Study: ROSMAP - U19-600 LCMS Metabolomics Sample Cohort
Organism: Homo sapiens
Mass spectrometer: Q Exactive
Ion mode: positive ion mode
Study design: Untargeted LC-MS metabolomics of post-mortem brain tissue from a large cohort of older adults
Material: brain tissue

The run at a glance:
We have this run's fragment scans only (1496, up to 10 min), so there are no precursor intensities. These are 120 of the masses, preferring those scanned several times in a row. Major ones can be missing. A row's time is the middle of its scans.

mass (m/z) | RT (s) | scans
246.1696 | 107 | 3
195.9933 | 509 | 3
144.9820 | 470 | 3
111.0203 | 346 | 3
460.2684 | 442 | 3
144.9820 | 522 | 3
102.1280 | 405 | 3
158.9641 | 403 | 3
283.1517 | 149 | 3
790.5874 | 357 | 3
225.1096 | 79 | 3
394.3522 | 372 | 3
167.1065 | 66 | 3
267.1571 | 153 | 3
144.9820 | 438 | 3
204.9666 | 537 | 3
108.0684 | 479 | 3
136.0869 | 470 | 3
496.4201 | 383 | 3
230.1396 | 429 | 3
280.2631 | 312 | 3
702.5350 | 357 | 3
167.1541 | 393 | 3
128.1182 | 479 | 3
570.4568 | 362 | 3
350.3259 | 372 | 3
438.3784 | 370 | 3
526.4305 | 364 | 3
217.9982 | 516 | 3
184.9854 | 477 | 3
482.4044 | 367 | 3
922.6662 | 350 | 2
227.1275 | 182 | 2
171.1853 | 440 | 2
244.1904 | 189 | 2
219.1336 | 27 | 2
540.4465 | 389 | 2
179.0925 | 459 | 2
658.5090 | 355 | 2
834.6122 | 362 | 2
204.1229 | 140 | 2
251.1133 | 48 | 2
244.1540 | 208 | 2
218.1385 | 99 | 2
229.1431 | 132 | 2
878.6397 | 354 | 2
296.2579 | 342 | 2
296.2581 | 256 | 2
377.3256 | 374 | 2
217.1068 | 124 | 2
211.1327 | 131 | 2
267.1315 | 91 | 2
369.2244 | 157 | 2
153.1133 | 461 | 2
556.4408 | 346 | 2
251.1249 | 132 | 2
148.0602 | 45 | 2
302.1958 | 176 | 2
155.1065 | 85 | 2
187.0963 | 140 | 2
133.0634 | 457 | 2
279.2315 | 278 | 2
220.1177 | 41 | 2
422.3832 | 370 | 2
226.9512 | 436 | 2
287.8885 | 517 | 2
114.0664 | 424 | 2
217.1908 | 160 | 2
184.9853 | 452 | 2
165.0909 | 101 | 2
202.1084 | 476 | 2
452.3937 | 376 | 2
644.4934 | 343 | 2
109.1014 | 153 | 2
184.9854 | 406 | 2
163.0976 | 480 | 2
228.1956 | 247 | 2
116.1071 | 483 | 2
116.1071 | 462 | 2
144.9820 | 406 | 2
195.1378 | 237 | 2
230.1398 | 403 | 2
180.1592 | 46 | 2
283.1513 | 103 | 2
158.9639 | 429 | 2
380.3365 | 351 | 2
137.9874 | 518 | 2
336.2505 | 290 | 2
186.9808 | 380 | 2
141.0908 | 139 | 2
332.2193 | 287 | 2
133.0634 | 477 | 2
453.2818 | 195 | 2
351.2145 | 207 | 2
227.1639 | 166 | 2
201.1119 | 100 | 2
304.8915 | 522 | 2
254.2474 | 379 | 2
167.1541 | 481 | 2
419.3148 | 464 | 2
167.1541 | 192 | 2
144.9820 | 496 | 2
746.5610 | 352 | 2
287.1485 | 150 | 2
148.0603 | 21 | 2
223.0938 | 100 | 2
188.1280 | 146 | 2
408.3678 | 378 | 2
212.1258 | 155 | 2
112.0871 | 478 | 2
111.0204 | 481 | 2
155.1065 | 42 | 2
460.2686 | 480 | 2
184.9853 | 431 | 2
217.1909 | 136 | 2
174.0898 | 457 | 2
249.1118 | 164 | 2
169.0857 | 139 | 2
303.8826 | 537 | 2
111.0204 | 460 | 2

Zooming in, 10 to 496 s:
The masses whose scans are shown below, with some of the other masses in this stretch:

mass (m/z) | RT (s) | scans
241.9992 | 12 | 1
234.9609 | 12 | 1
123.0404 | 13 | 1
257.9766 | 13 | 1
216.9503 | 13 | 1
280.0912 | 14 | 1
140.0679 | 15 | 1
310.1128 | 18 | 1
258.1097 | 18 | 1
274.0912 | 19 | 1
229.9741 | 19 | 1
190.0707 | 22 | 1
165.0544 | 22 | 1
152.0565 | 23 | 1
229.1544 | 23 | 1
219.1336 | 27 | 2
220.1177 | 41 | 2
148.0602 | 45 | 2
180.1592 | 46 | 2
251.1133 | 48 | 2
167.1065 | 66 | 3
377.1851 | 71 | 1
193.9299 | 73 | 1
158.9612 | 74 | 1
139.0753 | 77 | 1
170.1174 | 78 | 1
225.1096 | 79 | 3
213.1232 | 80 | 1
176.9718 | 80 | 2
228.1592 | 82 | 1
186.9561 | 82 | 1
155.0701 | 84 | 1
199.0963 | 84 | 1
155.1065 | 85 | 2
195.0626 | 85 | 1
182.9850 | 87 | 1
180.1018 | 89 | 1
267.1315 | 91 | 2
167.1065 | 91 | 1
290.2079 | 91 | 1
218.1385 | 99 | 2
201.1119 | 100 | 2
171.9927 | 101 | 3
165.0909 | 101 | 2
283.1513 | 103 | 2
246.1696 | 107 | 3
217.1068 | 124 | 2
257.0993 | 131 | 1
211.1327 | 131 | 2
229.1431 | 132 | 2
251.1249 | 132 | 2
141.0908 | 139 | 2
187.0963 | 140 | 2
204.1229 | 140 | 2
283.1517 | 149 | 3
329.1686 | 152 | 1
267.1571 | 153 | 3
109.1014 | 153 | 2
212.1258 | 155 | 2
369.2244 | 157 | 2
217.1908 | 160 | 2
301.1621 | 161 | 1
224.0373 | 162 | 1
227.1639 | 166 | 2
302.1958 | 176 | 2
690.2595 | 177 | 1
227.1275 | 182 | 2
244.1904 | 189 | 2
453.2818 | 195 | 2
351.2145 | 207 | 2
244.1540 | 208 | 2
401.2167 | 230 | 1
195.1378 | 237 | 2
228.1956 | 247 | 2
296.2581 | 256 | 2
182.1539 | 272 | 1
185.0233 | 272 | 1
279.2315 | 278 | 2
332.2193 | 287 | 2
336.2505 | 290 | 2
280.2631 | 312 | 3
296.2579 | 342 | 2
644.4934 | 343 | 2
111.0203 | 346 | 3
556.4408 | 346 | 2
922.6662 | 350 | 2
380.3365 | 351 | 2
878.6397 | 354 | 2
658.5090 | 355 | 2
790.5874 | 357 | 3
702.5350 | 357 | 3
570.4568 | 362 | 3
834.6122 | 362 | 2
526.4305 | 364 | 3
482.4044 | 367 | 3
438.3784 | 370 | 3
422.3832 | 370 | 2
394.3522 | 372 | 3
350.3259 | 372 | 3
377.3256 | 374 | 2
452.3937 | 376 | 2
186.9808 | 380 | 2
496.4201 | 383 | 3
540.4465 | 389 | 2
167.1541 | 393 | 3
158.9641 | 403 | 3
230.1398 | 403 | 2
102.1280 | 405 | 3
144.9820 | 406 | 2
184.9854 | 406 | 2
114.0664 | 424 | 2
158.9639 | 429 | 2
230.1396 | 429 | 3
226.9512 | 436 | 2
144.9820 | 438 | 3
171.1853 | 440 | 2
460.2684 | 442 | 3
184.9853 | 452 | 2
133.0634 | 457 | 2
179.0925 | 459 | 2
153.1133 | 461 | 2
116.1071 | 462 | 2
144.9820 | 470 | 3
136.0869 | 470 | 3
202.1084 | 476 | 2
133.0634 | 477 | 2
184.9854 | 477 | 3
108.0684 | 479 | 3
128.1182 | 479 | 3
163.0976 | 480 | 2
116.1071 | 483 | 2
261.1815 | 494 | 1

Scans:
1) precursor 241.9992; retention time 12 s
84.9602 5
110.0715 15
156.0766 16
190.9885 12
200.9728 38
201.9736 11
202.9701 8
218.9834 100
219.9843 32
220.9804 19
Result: Reads as inorganic or metal-containing ion.

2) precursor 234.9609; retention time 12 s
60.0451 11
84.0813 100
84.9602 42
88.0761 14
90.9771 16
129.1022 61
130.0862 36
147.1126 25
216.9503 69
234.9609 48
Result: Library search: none. Formula: undetermined. Precursor loses H2O to 216.9503.

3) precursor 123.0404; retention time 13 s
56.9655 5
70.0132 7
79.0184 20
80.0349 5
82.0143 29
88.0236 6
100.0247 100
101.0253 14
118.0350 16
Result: Reads as magnesium adduct ion (MgC4H7N2O+).

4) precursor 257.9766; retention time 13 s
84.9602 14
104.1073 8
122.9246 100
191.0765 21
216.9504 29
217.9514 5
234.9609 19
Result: Reads as inorganic or metal-containing ion. This scan alone may not settle the call.

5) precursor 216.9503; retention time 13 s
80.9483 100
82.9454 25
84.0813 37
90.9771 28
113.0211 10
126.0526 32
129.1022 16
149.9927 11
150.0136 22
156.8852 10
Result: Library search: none. Formula: undetermined.

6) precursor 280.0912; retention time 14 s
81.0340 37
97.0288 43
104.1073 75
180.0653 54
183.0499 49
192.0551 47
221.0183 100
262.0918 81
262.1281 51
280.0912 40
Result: Ion formula C8H20NNaO6P+; adduct and structure open. This scan alone may not settle the call.

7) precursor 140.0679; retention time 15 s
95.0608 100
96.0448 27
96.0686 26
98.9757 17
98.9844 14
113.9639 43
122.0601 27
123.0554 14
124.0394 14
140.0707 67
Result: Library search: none. Formula: undetermined. Small ions: 96.0448 C5H6NO+, 95.0608 C5H7N2+.

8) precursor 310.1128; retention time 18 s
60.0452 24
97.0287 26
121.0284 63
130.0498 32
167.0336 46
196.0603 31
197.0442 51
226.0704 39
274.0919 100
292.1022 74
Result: [M+H]+ of C11H19NO9; best candidate, uncertain: N-acetylneuraminate, CC(=O)NC1C(O)CC(O)(C(=O)O)OC1C(O)C(O)CO.
Possible structures for C11H19NO9 [M+H]+ (probability): N-acetylneuraminate, CC(=O)NC1C(O)CC(O)(C(=O)O)OC1C(O)C(O)CO 0.62; Aceneuramic acid, CC(=O)NC(C(O)CC(=O)C(=O)O)C(O)C(O)C(O)CO 0.08; CC(=O)NC(C(O)C(O)CO)C1OC(O)(C(=O)O)CC1O 0.04; CC(=O)NC1C(O)CC2(OC1C(O)C(O)CO)OC2(O)O 0.03; other 0.23

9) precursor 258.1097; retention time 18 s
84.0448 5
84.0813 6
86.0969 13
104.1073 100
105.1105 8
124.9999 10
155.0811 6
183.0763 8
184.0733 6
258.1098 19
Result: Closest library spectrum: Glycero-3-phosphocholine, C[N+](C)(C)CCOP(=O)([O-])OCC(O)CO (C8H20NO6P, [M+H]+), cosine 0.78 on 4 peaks; too weak to name it. Candidate ion formulas, none certain: C8H21NO6P+, score 0.59. Top candidate: [M+H]+ of C8H20NO6P. Small ions: 104.1073 C5H14NO+, 86.0969 C5H12N+, 84.0813 C5H10N+. Often a marker: 104.1073 (choline); isomers are possible.

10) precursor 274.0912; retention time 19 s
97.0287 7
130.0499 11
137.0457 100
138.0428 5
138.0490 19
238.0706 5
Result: Ion formula probably C11H16NO7+. This scan alone may not settle the call.

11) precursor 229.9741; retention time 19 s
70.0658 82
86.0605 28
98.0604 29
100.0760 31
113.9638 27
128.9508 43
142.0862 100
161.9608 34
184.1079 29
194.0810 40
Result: Reads as inorganic or metal-containing ion. This scan alone may not settle the call.

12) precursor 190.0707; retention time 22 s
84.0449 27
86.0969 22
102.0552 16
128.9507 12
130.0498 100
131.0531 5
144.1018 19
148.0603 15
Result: [M+H]+ of C7H11NO5; best candidate, uncertain: N-acetyl-dl-glutamic acid, CC(=O)NC(CCC(=O)O)C(=O)O. Class: Carboxylic acids and derivatives.
Possible structures for C7H11NO5 [M+H]+ (probability): N-acetyl-dl-glutamic acid, CC(=O)NC(CCC(=O)O)C(=O)O 0.60; other 0.40

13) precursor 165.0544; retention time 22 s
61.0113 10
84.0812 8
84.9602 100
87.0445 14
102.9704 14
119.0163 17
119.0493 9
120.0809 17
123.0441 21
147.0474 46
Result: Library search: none. Formula: undetermined. Precursor loses C2H2O to 123.0441. Small ions: 123.0441 C7H7O2+, 87.0445 C4H7O2+.

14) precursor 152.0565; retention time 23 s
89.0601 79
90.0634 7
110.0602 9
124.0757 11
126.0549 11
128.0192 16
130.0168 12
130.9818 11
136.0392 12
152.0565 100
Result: Ion formula probably C5H6N5O+.

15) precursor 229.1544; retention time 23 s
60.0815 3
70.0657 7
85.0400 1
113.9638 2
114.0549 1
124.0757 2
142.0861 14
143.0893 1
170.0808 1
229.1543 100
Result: Assigned product ions: 142.0861 C7H12NO2+, 70.0657 C4H8N+, 60.0815 C3H10N+. [M]+ of C11H21N2O3; best candidate, uncertain: Tmap, CC(C(=O)N1CCCC1C(=O)[O-])[N+](C)(C)C.
Possible structures for C11H20N2O3 [M]+ (probability): Tmap, CC(C(=O)N1CCCC1C(=O)[O-])[N+](C)(C)C 0.69; other 0.31

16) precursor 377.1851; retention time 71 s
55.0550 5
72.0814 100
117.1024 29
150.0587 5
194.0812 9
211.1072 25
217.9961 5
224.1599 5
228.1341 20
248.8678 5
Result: Assigned ions: 117.1024 C5H13N2O+, 72.0814 C4H10N+. Tentatively Val-Gln-Met, CSCCC(NC(=O)C(CCC(N)=O)NC(=O)C(N)C(C)C)C(=O)O or a related isomer (C15H28N4O5S, [M+H]+). Class: Polypeptides.

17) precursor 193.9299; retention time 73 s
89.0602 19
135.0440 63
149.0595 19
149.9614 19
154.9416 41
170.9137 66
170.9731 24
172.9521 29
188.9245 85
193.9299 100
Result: Reads as inorganic or metal-containing ion.

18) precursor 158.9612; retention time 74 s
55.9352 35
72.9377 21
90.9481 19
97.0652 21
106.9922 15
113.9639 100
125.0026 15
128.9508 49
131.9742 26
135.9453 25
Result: Reads as inorganic or metal-containing ion.

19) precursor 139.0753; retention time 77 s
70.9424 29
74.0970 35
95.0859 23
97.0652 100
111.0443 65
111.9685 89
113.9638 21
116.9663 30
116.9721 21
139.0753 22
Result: Ion formula C8H11O2+; adduct and structure open. Another ion of the same compound would help confirm this.

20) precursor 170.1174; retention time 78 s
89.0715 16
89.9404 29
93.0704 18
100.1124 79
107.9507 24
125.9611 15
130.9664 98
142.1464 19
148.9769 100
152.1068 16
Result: Ion formula probably C9H16NO2+. Some main peaks are unassigned, so the spectrum may be mixed.

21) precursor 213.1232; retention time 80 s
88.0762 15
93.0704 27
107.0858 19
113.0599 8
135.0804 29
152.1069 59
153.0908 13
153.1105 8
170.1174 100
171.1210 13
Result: Fragment formulas: 170.1174 C9H16NO2+, 152.1069 C9H14NO+, 135.0804 C9H11O+, 107.0858 C8H11+, 93.0704 C7H9+, 88.0762 C4H10NO+. Likely formula C10H16N2O3 ([M+H]+, ion C10H17N2O3+).

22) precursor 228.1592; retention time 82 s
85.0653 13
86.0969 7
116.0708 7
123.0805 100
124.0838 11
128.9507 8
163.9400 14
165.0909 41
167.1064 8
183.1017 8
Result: Fragment formulas: 183.1017 C10H15O3+, 165.0909 C10H13O2+, 123.0805 C8H11O+, 85.0653 C5H9O+. Likely formula C12H18O3 ([M+NH4]+, ion C12H22NO3+).

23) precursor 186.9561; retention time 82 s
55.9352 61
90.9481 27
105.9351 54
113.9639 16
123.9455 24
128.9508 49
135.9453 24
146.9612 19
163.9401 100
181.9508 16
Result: Reads as inorganic or metal-containing ion.

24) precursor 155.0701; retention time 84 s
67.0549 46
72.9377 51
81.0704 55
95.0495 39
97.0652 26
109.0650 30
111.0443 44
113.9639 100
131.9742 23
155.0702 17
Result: Assigned ions: 81.0704 C6H9+, 67.0549 C5H7+. Ion formula C8H11O3+; adduct and structure open.

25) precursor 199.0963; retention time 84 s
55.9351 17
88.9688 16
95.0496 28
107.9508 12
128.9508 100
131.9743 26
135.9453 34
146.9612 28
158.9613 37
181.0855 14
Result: Ion formula C10H15O4+; adduct and structure open. This scan alone may not settle the call. Some main peaks are unassigned, so the spectrum may be mixed.

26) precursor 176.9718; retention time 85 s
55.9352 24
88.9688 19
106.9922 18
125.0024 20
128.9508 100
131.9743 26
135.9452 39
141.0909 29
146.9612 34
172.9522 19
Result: Reads as iron adduct ion (FeC3H7NO4+).

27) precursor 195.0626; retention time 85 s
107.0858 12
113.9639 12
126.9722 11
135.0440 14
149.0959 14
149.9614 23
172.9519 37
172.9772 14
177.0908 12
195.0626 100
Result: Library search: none. Formula: undetermined.

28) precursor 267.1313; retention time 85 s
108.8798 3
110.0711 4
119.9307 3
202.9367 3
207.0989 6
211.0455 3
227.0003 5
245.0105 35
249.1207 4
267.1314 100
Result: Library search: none. Formula: undetermined. Precursor loses H2O to 249.1207. Small ions: 110.0711 C5H8N3+.

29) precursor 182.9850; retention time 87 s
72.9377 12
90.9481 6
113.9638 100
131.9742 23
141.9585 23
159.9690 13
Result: Reads as inorganic or metal-containing ion.

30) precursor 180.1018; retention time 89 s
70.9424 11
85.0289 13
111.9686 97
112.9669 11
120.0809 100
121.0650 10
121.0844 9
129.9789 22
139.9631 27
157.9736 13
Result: Fragments: 121.0650 C8H9O+, 120.0809 C8H10N+, 85.0289 C4H5O2+. Methyl l-phenylalaninate, COC(=O)C(N)Cc1ccccc1; C10H13NO2, [M+H]+. No standard was run. Some main peaks are unassigned, so the spectrum may be mixed.

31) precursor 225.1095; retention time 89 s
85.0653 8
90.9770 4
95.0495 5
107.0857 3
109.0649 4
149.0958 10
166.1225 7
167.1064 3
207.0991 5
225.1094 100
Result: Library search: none. Formula: undetermined. Precursor loses H2O to 207.0991. Small ions: 85.0653 C5H9O+.

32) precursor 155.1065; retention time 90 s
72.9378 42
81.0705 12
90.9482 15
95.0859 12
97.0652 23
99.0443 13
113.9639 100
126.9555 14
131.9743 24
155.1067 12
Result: Likely formula C9H14O2 ([M+H]+, ion C9H15O2+). Some main peaks are unassigned, so the spectrum may be mixed.

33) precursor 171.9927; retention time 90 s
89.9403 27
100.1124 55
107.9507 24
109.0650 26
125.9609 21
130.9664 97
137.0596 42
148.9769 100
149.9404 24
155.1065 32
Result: Reads as iron adduct ion (FeC4H8N2O2+).

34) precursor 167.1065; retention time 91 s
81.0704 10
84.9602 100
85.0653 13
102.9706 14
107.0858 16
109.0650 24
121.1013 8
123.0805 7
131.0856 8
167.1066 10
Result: Likely formula C10H14O2 ([M+H]+, ion C10H15O2+). Some main peaks are unassigned, so the spectrum may be mixed.

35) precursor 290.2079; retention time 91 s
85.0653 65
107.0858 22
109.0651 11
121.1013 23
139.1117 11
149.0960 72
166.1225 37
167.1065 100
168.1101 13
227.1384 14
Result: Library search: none. Formula: undetermined. Small ions: 166.1225 C10H16NO+, 121.1013 C9H13+, 109.0651 C7H9O+, 107.0858 C8H11+, 85.0653 C5H9O+.

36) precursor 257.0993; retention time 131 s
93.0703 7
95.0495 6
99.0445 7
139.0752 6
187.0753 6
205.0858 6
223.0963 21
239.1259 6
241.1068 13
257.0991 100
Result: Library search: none. Formula: undetermined. Small ions: 99.0445 C5H7O2+, 95.0495 C6H7O+, 93.0703 C7H9+.

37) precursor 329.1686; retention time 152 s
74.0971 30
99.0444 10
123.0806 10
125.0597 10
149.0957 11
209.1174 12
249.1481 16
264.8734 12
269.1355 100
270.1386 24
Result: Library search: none. Formula: undetermined. Small ions: 125.0597 C7H9O2+, 123.0806 C8H11O+, 99.0444 C5H7O2+.

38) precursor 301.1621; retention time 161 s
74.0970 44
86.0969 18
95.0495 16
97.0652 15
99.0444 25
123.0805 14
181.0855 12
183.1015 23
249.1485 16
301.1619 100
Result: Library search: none. Formula: undetermined. Small ions: 123.0805 C8H11O+, 99.0444 C5H7O2+, 97.0652 C6H9O+, 95.0495 C6H7O+, 86.0969 C5H12N+. Often a marker: 86.0969 (leucine or isoleucine immonium); isomers are possible.

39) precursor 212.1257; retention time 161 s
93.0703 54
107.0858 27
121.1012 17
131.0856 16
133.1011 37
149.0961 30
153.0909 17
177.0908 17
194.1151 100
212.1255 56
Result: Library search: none. Formula: undetermined. Precursor loses H2O to 194.1151.

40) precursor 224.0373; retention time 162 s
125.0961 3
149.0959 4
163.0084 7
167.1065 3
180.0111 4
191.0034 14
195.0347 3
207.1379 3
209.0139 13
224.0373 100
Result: Likely formula C10H9NO3S ([M+H]+, ion C10H10NO3S+).

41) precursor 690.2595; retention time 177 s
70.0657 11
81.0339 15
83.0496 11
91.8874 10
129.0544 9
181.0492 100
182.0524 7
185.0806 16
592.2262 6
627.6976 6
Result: Likely formula C30H40O17 ([M+NH4]+, ion C30H44NO17+). This scan alone may not settle the call.
Possible structures for C30H40O17 [M+NH4]+ (probability): COc1cc(OC)c(OC2OC(COC(=O)c3cc(OC)c(OC4OC(C)C(O)C(O)C4O)c(OC)c3)C(O)C(O)C2O)c(OC)c1 (in silico) 0.06; COc1cc(OC2OC(COC(=O)c3cc(OC)c(OC4OC(C)C(O)C(O)C4O)c(OC)c3)C(O)C(O)C2O)cc(OC)c1OC (in silico) 0.06; other 0.88

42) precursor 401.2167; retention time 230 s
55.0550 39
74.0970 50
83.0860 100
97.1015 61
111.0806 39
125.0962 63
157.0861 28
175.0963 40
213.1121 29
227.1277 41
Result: Assigned ions: 125.0962 C8H13O+, 97.1015 C7H13+, 83.0860 C6H11+. Ion formula probably C20H33O8+.

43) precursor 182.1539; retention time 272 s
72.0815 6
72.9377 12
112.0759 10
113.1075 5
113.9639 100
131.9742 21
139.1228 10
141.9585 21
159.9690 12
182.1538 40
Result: Ion formula probably C11H20NO+. Another ion of the same compound would help confirm this. Some main peaks are unassigned, so the spectrum may be mixed.

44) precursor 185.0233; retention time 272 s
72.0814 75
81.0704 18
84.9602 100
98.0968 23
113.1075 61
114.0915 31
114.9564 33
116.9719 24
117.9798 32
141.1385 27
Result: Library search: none. Formula: undetermined.

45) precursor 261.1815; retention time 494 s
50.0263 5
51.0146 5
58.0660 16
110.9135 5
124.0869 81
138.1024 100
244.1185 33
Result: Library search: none. Formula: undetermined. Small ions: 138.1024 C7H12N3+, 124.0869 C6H10N3+.

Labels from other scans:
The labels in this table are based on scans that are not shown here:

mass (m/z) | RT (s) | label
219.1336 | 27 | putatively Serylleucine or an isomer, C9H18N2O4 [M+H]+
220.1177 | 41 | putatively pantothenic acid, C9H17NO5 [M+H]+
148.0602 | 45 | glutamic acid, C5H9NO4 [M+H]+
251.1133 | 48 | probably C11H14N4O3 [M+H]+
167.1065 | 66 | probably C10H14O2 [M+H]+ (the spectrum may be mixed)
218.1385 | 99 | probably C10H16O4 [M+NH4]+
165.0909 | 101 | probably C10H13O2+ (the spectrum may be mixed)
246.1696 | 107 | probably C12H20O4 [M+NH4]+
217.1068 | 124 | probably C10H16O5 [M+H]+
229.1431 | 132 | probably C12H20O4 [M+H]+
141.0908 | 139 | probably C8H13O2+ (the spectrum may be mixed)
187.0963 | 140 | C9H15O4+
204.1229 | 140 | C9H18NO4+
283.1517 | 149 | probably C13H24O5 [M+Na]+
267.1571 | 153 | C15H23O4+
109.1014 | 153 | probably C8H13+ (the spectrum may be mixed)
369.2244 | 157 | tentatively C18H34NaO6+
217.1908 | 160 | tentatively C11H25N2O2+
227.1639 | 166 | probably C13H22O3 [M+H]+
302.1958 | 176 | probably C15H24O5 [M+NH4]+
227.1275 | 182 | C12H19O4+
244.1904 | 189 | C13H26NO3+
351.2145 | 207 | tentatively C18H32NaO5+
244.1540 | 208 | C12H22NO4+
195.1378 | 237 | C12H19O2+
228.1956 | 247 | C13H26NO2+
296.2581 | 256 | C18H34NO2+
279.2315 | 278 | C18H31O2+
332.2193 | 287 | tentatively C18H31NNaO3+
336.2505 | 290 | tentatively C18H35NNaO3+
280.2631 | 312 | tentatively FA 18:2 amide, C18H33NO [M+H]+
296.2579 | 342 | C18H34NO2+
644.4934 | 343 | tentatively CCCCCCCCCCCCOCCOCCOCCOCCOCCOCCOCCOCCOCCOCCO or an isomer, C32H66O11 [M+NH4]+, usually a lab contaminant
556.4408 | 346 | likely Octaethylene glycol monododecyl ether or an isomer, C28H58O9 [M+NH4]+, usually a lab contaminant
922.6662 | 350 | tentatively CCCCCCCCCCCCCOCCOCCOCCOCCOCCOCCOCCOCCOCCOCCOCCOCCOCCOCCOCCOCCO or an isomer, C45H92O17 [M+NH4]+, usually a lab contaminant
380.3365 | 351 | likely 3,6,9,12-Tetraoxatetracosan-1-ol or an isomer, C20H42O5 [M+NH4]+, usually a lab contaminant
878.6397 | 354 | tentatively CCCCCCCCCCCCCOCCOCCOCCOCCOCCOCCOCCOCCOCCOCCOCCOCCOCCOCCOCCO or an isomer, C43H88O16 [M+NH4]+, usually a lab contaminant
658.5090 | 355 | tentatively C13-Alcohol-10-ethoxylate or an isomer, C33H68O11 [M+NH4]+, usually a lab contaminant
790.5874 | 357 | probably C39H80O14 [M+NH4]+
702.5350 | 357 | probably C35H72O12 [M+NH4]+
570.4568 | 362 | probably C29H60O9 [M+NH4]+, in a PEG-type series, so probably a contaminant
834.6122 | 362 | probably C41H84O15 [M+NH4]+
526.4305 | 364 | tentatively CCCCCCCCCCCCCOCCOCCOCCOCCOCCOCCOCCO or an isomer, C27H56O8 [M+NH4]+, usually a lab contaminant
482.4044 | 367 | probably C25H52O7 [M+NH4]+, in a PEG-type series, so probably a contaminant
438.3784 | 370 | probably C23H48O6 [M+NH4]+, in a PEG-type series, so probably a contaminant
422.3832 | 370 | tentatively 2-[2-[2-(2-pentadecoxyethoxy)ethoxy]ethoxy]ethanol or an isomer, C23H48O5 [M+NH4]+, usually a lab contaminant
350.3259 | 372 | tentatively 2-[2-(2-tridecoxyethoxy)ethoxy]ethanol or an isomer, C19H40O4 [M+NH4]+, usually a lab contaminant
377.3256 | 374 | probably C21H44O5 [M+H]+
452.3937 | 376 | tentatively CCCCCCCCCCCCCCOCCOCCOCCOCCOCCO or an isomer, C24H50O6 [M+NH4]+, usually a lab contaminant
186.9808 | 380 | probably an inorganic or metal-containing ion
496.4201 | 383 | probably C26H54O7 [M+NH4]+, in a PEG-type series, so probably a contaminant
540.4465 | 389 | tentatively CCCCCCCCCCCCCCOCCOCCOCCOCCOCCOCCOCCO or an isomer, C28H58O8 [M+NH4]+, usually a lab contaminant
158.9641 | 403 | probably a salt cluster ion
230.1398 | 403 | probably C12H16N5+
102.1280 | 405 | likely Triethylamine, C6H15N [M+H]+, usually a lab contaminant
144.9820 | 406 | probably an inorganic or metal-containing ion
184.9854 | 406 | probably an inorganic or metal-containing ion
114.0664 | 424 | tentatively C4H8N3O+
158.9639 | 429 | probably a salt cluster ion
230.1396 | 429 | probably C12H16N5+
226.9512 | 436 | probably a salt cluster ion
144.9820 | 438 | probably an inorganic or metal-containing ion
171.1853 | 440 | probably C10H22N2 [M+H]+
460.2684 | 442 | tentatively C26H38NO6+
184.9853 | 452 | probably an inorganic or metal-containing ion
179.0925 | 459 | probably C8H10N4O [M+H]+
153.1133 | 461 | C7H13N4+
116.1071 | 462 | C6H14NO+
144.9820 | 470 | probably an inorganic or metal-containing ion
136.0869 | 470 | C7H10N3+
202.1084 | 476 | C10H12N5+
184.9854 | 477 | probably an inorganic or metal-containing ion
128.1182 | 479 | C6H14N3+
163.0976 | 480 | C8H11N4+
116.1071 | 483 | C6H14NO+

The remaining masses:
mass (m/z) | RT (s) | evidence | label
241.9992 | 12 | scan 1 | probably an inorganic or metal-containing ion
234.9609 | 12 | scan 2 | unknown
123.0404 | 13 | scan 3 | probably a magnesium adduct ion
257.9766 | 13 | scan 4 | probably an inorganic or metal-containing ion
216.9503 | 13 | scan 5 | unknown
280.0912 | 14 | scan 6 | probably C8H20NNaO6P+
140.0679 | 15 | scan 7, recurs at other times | unknown (perhaps background, or a peak's tail)
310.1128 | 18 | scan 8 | tentatively N-acetylneuraminate, C11H19NO9 [M+H]+
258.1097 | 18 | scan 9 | unknown
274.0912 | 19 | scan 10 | tentatively C11H16NO7+
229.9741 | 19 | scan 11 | probably an inorganic or metal-containing ion
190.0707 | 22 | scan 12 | tentatively N-acetyl-dl-glutamic acid, C7H11NO5 [M+H]+
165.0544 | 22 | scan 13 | unknown
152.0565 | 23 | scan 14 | tentatively C5H6N5O+
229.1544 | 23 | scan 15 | tentatively Tmap, C11H21N2O3 [M]+
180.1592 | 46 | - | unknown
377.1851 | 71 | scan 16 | tentatively Val-Gln-Met or an isomer, C15H28N4O5S [M+H]+
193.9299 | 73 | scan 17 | probably an inorganic or metal-containing ion
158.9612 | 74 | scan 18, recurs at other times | probably an inorganic or metal-containing ion (perhaps background, or a peak's tail)
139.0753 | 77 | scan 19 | probably C8H11O2+
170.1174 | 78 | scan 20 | tentatively C9H16NO2+ (the spectrum may be mixed)
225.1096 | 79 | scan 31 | unknown
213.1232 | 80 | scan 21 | probably C10H16N2O3 [M+H]+
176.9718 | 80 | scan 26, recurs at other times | probably an iron adduct ion (perhaps background, or a peak's tail)
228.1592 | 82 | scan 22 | probably C12H18O3 [M+NH4]+
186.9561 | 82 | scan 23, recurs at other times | probably an inorganic or metal-containing ion (perhaps background, or a peak's tail)
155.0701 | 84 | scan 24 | C8H11O3+
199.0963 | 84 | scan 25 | probably C10H15O4+ (the spectrum may be mixed)
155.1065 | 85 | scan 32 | probably C9H14O2 [M+H]+ (the spectrum may be mixed)
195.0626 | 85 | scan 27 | unknown
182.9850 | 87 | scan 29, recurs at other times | probably an inorganic or metal-containing ion (perhaps background, or a peak's tail)
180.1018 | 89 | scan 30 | likely Methyl l-phenylalaninate, C10H13NO2 [M+H]+ (the spectrum may be mixed)
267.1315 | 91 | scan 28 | unknown
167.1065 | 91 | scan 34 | probably C10H14O2 [M+H]+ (the spectrum may be mixed)
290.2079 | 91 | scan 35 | unknown
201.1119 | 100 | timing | probably [M+H]+ of the molecule that gives 218.1385 (C10H16O4)
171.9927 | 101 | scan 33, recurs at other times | probably an iron adduct ion (perhaps background, or a peak's tail)
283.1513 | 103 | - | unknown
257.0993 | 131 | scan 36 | unknown
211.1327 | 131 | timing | probably [M+H-H2O]+ of the molecule that gives 229.1431 (C12H20O4)
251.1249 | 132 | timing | probably [M+Na]+ of the molecule that gives 229.1431 (C12H20O4)
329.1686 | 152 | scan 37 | unknown
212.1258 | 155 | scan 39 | unknown
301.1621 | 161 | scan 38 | unknown
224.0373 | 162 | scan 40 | probably C10H9NO3S [M+H]+
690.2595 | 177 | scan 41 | probably C30H40O17 [M+NH4]+
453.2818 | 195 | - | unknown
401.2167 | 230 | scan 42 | tentatively C20H33O8+
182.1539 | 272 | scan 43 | tentatively C11H20NO+ (the spectrum may be mixed)
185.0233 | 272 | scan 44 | unknown
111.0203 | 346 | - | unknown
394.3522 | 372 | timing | probably [M+NH4]+ of the molecule that gives 377.3256 (C21H44O5)
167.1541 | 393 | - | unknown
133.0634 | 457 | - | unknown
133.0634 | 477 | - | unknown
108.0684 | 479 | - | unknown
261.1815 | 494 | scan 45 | unknown

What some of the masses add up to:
- At 99 s, 2 masses probably come from one molecule, C10H16O4: 218.1385 [M+NH4]+ and 201.1119 [M+H]+.
- At 132 s, 3 masses probably come from one molecule, C12H20O4: 229.1431 [M+H]+, 251.1249 [M+Na]+ and 211.1327 [M+H-H2O]+.
- At 374 s, 2 masses probably come from one molecule, C21H44O5: 377.3256 [M+H]+ and 394.3522 [M+NH4]+.